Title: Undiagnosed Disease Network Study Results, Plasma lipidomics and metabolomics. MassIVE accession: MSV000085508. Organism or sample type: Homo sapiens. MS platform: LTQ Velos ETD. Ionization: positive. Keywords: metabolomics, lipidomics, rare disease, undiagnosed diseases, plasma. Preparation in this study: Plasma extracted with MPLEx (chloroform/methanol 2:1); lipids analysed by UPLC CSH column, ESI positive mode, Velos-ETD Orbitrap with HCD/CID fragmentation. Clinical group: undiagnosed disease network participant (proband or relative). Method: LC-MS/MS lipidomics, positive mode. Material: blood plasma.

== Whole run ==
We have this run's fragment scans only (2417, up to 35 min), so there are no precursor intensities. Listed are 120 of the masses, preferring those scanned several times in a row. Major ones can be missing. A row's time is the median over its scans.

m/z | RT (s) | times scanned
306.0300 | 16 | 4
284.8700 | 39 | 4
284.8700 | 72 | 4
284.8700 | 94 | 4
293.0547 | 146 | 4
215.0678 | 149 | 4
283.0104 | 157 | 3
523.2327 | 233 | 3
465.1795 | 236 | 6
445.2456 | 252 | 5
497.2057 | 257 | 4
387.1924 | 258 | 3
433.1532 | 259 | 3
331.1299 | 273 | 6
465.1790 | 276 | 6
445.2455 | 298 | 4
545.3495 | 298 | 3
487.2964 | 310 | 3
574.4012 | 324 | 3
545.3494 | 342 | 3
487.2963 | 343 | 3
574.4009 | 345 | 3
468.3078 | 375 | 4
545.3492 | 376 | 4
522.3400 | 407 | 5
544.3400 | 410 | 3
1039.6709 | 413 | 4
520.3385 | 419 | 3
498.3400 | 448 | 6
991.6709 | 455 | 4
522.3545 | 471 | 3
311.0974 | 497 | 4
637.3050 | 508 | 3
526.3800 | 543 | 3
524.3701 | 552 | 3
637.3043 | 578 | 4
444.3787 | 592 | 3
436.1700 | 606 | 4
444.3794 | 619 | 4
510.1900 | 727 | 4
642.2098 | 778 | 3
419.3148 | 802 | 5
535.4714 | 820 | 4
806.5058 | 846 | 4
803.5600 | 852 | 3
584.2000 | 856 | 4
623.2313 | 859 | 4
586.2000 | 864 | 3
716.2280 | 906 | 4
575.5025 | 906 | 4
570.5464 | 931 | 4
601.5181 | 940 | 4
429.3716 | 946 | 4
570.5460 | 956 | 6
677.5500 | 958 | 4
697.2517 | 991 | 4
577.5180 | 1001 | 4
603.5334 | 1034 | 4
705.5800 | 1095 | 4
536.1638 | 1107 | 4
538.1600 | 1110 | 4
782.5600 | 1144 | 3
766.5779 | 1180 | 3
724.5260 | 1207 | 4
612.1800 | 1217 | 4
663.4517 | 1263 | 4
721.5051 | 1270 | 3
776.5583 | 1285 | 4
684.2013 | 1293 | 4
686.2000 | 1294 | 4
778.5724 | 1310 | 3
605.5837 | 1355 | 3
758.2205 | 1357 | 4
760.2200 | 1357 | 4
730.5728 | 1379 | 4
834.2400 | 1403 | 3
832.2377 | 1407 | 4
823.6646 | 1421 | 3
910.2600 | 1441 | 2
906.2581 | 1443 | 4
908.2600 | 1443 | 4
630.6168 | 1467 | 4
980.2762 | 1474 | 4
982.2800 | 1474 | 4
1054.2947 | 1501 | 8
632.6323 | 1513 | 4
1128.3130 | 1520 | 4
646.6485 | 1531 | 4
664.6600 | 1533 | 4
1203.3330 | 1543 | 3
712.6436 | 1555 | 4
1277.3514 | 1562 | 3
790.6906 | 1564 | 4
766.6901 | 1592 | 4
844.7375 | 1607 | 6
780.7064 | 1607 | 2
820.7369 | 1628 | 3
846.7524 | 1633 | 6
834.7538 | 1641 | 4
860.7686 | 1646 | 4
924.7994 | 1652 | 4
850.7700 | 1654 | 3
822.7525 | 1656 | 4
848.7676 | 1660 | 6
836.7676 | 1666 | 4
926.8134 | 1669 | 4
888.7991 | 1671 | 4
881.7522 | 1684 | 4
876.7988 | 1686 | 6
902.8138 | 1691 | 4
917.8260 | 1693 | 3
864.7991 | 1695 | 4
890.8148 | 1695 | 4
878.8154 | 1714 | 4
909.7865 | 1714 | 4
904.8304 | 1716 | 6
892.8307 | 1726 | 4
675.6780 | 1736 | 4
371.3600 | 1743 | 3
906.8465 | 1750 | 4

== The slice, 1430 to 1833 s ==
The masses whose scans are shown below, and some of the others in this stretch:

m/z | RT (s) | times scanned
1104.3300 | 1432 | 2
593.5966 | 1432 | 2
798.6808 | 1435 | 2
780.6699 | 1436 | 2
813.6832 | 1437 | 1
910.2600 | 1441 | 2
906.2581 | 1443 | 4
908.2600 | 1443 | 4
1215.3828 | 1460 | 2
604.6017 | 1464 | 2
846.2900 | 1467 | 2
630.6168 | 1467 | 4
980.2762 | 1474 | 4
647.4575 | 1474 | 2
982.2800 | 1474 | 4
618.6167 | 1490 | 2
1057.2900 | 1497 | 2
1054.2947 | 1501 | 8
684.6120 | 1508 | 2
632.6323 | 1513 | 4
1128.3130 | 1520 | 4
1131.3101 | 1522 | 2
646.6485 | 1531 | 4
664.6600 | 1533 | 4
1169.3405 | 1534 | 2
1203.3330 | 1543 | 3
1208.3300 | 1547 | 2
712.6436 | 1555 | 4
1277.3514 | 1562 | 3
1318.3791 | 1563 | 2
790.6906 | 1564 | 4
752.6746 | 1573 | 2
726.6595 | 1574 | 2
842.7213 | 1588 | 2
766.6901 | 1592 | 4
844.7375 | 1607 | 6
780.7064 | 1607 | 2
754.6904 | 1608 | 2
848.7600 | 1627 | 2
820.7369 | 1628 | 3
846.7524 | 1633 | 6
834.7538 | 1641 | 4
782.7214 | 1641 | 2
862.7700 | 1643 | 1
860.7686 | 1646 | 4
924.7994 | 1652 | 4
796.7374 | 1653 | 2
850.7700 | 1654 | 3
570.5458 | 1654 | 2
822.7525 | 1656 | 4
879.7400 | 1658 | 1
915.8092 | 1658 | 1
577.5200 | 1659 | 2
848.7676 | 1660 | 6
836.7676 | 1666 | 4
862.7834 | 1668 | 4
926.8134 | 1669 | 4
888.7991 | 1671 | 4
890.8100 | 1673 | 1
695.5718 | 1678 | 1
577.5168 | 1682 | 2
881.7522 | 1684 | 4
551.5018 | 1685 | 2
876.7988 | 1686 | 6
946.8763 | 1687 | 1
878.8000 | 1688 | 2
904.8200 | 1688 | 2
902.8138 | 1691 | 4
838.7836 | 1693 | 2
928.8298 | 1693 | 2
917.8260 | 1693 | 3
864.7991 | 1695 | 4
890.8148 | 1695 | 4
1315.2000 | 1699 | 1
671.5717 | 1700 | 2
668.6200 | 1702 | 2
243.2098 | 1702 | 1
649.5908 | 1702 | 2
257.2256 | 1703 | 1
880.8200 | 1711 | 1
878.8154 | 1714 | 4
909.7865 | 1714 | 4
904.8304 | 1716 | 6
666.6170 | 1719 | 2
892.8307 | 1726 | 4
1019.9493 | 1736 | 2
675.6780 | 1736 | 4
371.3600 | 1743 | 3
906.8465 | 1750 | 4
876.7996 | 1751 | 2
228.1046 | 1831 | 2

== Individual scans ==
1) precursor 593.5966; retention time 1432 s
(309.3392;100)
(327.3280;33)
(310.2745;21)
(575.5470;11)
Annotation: The ion is C38H77N2O2+. A better scan would help confirm this. Confidence 0.96.
Annotated peaks:
  310.2745: C19H36NO2+

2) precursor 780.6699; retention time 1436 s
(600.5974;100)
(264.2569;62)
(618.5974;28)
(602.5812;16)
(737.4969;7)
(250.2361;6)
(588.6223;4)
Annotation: The ion is C47H90NO7+. A better scan would help confirm this.

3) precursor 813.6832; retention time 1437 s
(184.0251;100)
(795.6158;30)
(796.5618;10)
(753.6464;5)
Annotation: Likely formula C47H93N2O6P ([M+H]+, ion C47H94N2O6P+). A better scan would help confirm this. Confidence 0.79.

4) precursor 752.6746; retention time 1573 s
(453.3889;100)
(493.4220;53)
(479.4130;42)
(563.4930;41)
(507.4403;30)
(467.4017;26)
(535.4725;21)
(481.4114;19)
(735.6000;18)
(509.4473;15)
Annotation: The ion is C46H90NO6+. A better scan would help confirm this.

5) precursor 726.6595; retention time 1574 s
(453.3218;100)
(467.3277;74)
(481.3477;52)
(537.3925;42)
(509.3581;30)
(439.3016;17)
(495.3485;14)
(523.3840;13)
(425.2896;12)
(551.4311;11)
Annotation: The ion is C44H88NO6+. A better scan would help confirm this. Much of the strong signal is not assigned to this ion.

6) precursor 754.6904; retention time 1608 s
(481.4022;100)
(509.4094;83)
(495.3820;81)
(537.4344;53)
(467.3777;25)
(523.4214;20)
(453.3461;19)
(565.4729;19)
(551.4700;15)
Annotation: The ion is C46H92NO6+. A better scan would help confirm this. Much of the strong signal is not assigned to this ion.

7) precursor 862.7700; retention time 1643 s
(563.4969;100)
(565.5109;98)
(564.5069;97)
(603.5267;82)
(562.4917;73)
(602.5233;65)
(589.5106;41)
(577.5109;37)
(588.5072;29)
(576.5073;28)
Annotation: Unassigned.

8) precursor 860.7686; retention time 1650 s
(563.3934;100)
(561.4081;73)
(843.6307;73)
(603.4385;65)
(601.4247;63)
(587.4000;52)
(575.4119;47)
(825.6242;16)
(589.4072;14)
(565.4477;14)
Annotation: Ion formula probably C54H102NO6+. Much of the strong signal is not assigned to this ion.

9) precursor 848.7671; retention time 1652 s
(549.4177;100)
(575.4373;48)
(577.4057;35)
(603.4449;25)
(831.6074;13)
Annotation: The ion is C53H102NO6+. A better scan would help confirm this. Much of the strong signal is not assigned to this ion.

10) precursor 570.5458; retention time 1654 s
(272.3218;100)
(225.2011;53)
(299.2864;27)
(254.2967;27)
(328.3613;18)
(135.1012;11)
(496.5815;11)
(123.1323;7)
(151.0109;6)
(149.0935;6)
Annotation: Ion formula probably C35H72NO4+. A better scan would help confirm this. Much of the strong signal is not assigned to this ion.

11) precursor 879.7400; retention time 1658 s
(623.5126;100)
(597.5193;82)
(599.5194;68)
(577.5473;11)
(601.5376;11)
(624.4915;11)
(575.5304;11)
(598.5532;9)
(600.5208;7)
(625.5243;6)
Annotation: The ion is C55H100NaO6+. A better scan would help confirm this.

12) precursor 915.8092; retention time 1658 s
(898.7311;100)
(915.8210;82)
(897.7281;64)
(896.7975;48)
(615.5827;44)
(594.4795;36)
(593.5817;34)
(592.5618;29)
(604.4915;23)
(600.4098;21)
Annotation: Ion formula probably C57H107N2O6+. This ion alone may not settle the call.

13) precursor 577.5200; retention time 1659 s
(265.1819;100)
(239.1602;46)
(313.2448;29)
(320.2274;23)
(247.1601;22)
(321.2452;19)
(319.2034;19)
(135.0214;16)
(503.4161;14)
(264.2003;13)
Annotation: The ion is C37H69O4+. A better scan would help confirm this.

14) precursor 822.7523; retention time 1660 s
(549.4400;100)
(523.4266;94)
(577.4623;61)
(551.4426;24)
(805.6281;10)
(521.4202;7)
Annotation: Ion formula probably C51H100NO6+. A better scan would help confirm this. Much of the strong signal is not assigned to this ion.

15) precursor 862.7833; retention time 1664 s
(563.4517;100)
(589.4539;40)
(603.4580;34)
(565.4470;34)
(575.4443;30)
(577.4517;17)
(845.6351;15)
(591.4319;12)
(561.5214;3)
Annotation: The ion is C54H104NO6+. A better scan would help confirm this. Much of the strong signal is not assigned to this ion.

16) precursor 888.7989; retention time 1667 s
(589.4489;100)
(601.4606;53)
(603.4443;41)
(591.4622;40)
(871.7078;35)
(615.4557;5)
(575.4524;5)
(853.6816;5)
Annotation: The ion is C56H106NO6+. A better scan would help confirm this. Much of the strong signal is not assigned to this ion.

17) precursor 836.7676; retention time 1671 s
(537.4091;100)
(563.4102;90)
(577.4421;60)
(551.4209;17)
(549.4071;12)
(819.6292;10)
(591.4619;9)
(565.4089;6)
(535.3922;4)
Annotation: The ion is C52H102NO6+. A better scan would help confirm this. Much of the strong signal is not assigned to this ion.

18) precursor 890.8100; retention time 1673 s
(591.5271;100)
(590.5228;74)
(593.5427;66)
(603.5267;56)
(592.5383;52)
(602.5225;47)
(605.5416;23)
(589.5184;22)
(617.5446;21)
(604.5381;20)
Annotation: Ion formula probably C56H106NO6+. What was isolated is the M+2 isotope of that ion.

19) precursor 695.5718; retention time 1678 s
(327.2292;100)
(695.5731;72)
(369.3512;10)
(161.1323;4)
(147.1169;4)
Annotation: Likely the lipid CE 20:4 (C47H76O2, [M+Na]+). Confidence 0.80.
Annotated peaks:
  147.1169: C11H15+
  161.1323: C12H17+
  327.2292: C20H32NaO2+
  369.3512: C27H45+
  695.5731: precursor

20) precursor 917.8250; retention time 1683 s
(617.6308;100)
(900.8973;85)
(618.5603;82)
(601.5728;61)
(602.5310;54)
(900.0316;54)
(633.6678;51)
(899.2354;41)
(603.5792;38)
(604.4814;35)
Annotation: Ion formula probably C57H109N2O6+. A better scan would help confirm this.

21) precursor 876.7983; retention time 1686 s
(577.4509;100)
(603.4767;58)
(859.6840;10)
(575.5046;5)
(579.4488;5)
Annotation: Ion formula probably C55H106NO6+. A better scan would help confirm this. Much of the strong signal is not assigned to this ion.

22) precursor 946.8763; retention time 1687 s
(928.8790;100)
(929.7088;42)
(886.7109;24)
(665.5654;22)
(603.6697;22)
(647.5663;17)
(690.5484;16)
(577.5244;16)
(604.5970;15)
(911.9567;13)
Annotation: The ion is C60H116NO6+.

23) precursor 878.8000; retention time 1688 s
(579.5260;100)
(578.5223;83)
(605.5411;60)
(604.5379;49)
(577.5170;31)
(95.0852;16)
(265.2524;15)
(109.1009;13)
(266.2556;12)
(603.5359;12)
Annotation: By mass alone: 109.1009 C8H13+, 95.0852 C7H11+.

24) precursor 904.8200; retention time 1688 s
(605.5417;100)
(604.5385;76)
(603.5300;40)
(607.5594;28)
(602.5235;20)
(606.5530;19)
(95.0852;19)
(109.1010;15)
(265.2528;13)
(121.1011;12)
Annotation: Ion formula probably C57H108NO6+. What was isolated is the M+2 isotope of that ion.

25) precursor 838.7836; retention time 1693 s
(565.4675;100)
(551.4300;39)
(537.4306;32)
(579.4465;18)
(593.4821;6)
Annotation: The ion is C52H104NO6+. Much of the strong signal is not assigned to this ion.

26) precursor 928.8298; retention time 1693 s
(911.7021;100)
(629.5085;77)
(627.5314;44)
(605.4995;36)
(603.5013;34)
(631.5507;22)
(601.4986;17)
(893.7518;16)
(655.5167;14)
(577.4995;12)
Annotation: The ion is C59H110NO6+.

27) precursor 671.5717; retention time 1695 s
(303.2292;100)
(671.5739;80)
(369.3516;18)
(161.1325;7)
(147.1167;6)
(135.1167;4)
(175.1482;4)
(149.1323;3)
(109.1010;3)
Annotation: Tentatively the lipid CE 18:2 (C45H76O2, [M+Na]+). Confidence 0.58.
Annotated peaks:
  135.1167: C10H15+
  147.1167: C11H15+
  161.1325: C12H17+
  303.2292: C18H32NaO2+
  369.3516: C27H45+
  671.5739: precursor

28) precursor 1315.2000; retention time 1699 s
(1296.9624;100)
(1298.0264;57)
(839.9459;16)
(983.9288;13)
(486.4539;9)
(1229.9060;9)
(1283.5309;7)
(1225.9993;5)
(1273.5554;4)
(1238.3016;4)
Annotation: The ion is C90H156NO4+. This ion alone may not settle the call. Much of the strong signal is not assigned to this ion.

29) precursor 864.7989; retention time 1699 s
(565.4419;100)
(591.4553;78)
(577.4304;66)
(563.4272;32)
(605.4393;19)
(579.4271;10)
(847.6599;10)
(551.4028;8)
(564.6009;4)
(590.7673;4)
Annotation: The ion is C54H106NO6+. A better scan would help confirm this. Much of the strong signal is not assigned to this ion.

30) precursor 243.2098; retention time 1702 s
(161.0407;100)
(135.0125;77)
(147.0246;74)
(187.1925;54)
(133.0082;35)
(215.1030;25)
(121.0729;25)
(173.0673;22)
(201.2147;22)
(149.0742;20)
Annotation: The ion is C18H27+. A better scan would help confirm this. Much of the strong signal is not assigned to this ion.

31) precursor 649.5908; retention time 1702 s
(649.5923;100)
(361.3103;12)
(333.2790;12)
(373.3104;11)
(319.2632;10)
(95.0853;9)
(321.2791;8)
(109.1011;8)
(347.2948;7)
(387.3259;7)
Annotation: Comes out with scan 27, and the two masses fit one molecule, C45H76O2, as [M+Na]+ there and [M+H]+ here. So this ion is probably C45H77O2+.
Annotated peaks:
  95.0853: C7H11+
  109.1011: C8H13+
  319.2632: C21H35O2+
  321.2791: C21H37O2+
  333.2790: C22H37O2+
  347.2948: C23H39O2+
  361.3103: C24H41O2+
  373.3104: C25H41O2+
  387.3259: C26H43O2+
  649.5923: precursor

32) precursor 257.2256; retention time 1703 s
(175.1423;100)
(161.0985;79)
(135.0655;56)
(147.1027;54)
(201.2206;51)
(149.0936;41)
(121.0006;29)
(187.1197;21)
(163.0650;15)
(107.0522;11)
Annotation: The ion is C19H29+. A better scan would help confirm this. Much of the strong signal is not assigned to this ion.

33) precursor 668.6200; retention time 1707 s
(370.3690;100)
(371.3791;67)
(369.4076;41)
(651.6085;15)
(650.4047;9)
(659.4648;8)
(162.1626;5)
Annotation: Ion formula probably C41H82NO5+. A better scan would help confirm this. Confidence 0.65.
Annotated peaks:
  369.4076: C25H53O+
  370.3690: C23H48NO2+

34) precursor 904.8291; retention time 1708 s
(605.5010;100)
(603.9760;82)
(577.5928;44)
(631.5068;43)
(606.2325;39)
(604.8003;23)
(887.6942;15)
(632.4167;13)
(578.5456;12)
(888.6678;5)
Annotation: Ion formula probably C57H110NO6+. Much of the strong signal is not assigned to this ion.

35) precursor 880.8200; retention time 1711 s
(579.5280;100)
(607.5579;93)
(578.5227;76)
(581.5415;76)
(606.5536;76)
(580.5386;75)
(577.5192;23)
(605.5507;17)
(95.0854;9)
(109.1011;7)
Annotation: The ion is C55H108NO6+. What was isolated is the M+2 isotope of that ion.

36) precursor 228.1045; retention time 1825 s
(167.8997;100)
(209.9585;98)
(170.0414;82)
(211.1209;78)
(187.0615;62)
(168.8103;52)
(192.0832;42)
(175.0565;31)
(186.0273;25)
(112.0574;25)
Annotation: Neutral losses: 2 H2O to 192.0832.

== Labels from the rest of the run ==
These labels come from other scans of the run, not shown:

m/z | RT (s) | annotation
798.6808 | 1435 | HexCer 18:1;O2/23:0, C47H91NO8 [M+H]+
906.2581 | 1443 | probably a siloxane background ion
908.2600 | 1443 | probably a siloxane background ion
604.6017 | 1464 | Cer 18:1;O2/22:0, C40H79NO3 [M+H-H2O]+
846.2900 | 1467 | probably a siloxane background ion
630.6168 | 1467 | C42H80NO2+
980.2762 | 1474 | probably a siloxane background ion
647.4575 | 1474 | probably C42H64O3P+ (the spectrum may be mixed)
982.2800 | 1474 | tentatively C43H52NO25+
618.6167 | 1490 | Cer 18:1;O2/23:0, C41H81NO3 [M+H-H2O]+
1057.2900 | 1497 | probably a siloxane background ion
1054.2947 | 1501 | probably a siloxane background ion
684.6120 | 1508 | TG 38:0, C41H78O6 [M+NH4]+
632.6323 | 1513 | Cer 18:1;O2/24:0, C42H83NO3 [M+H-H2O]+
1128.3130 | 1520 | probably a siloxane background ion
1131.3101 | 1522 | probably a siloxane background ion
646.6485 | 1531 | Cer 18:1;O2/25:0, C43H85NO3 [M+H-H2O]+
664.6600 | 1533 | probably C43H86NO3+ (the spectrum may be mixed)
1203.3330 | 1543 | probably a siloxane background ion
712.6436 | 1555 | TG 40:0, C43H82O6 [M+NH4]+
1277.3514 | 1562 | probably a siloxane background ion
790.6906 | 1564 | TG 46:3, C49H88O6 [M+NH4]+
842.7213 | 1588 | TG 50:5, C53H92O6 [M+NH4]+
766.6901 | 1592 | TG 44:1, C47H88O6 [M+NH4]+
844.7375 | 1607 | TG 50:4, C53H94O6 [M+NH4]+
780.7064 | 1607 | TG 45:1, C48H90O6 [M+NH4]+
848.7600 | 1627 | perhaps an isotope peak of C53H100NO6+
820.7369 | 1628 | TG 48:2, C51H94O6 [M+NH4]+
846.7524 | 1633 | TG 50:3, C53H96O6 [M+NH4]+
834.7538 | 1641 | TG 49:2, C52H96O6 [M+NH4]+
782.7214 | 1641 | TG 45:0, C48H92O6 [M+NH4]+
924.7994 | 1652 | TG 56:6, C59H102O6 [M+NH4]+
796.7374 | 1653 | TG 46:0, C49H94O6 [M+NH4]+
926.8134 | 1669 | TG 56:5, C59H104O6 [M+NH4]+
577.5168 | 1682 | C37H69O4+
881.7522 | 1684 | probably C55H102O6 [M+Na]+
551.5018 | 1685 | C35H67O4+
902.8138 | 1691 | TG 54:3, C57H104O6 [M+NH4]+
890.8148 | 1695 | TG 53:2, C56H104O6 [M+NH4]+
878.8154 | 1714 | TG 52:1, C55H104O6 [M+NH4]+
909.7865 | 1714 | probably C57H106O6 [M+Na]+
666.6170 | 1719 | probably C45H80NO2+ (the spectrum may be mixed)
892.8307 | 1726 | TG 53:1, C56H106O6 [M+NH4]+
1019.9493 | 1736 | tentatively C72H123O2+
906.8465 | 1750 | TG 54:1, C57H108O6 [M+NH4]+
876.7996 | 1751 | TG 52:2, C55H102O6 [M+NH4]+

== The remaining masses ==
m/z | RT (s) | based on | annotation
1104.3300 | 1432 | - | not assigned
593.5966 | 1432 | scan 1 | probably C38H77N2O2+
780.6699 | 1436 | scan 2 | probably C47H90NO7+
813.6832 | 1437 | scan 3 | probably C47H93N2O6P [M+H]+
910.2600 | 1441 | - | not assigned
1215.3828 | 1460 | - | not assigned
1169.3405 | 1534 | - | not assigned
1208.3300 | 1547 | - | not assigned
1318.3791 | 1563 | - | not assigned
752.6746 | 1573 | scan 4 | probably C46H90NO6+
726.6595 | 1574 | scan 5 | probably C44H88NO6+ (the spectrum may be mixed)
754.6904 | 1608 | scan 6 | probably C46H92NO6+ (the spectrum may be mixed)
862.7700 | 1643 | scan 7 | not assigned
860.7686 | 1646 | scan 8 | tentatively C54H102NO6+ (the spectrum may be mixed)
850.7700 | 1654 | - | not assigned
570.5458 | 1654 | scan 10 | tentatively C35H72NO4+ (the spectrum may be mixed)
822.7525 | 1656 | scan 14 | tentatively C51H100NO6+ (the spectrum may be mixed)
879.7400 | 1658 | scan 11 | probably C55H100NaO6+
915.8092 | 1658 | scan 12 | tentatively C57H107N2O6+
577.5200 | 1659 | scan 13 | probably C37H69O4+
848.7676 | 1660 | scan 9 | probably C53H102NO6+ (the spectrum may be mixed)
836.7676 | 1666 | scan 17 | probably C52H102NO6+ (the spectrum may be mixed)
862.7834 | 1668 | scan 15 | probably C54H104NO6+ (the spectrum may be mixed)
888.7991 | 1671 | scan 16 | probably C56H106NO6+ (the spectrum may be mixed)
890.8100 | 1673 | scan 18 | perhaps an isotope peak of C56H106NO6+
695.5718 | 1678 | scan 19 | likely CE 20:4, C47H76O2 [M+Na]+
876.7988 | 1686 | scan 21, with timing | probably [M+NH4]+ of the molecule that gives 881.7522 (C55H102O6)
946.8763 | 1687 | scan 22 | probably C60H116NO6+
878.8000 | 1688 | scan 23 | not assigned
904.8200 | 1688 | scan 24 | perhaps an isotope peak of C57H108NO6+
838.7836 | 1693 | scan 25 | probably C52H104NO6+ (the spectrum may be mixed)
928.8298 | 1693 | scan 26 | probably C59H110NO6+
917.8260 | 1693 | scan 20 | tentatively C57H109N2O6+
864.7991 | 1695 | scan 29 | probably C54H106NO6+ (the spectrum may be mixed)
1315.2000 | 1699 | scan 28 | probably C90H156NO4+ (the spectrum may be mixed)
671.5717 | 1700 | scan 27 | tentatively CE 18:2, C45H76O2 [M+Na]+
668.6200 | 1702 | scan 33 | tentatively C41H82NO5+
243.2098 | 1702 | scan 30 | probably C18H27+ (the spectrum may be mixed)
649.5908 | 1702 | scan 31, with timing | probably [M+H]+ of the molecule that gives 671.5717 (tentatively CE 18:2)
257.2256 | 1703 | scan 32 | probably C19H29+ (the spectrum may be mixed)
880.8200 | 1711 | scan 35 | perhaps an isotope peak of C55H108NO6+
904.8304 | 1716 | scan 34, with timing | probably [M+NH4]+ of the molecule that gives 909.7865 (C57H106O6)
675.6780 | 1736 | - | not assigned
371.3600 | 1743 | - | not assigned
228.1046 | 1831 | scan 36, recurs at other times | not assigned (perhaps background, or a peak's tail)

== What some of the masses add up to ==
- At 1684 s, 2 masses probably come from one molecule, C55H102O6: 881.7522 [M+Na]+ and 876.7988 [M+NH4]+.
- At 1700 s, 2 masses probably come from one molecule, tentatively CE 18:2 (C45H76O2): 671.5717 [M+Na]+ and 649.5908 [M+H]+.
- At 1714 s, 2 masses probably come from one molecule, C57H106O6: 909.7865 [M+Na]+ and 904.8304 [M+NH4]+.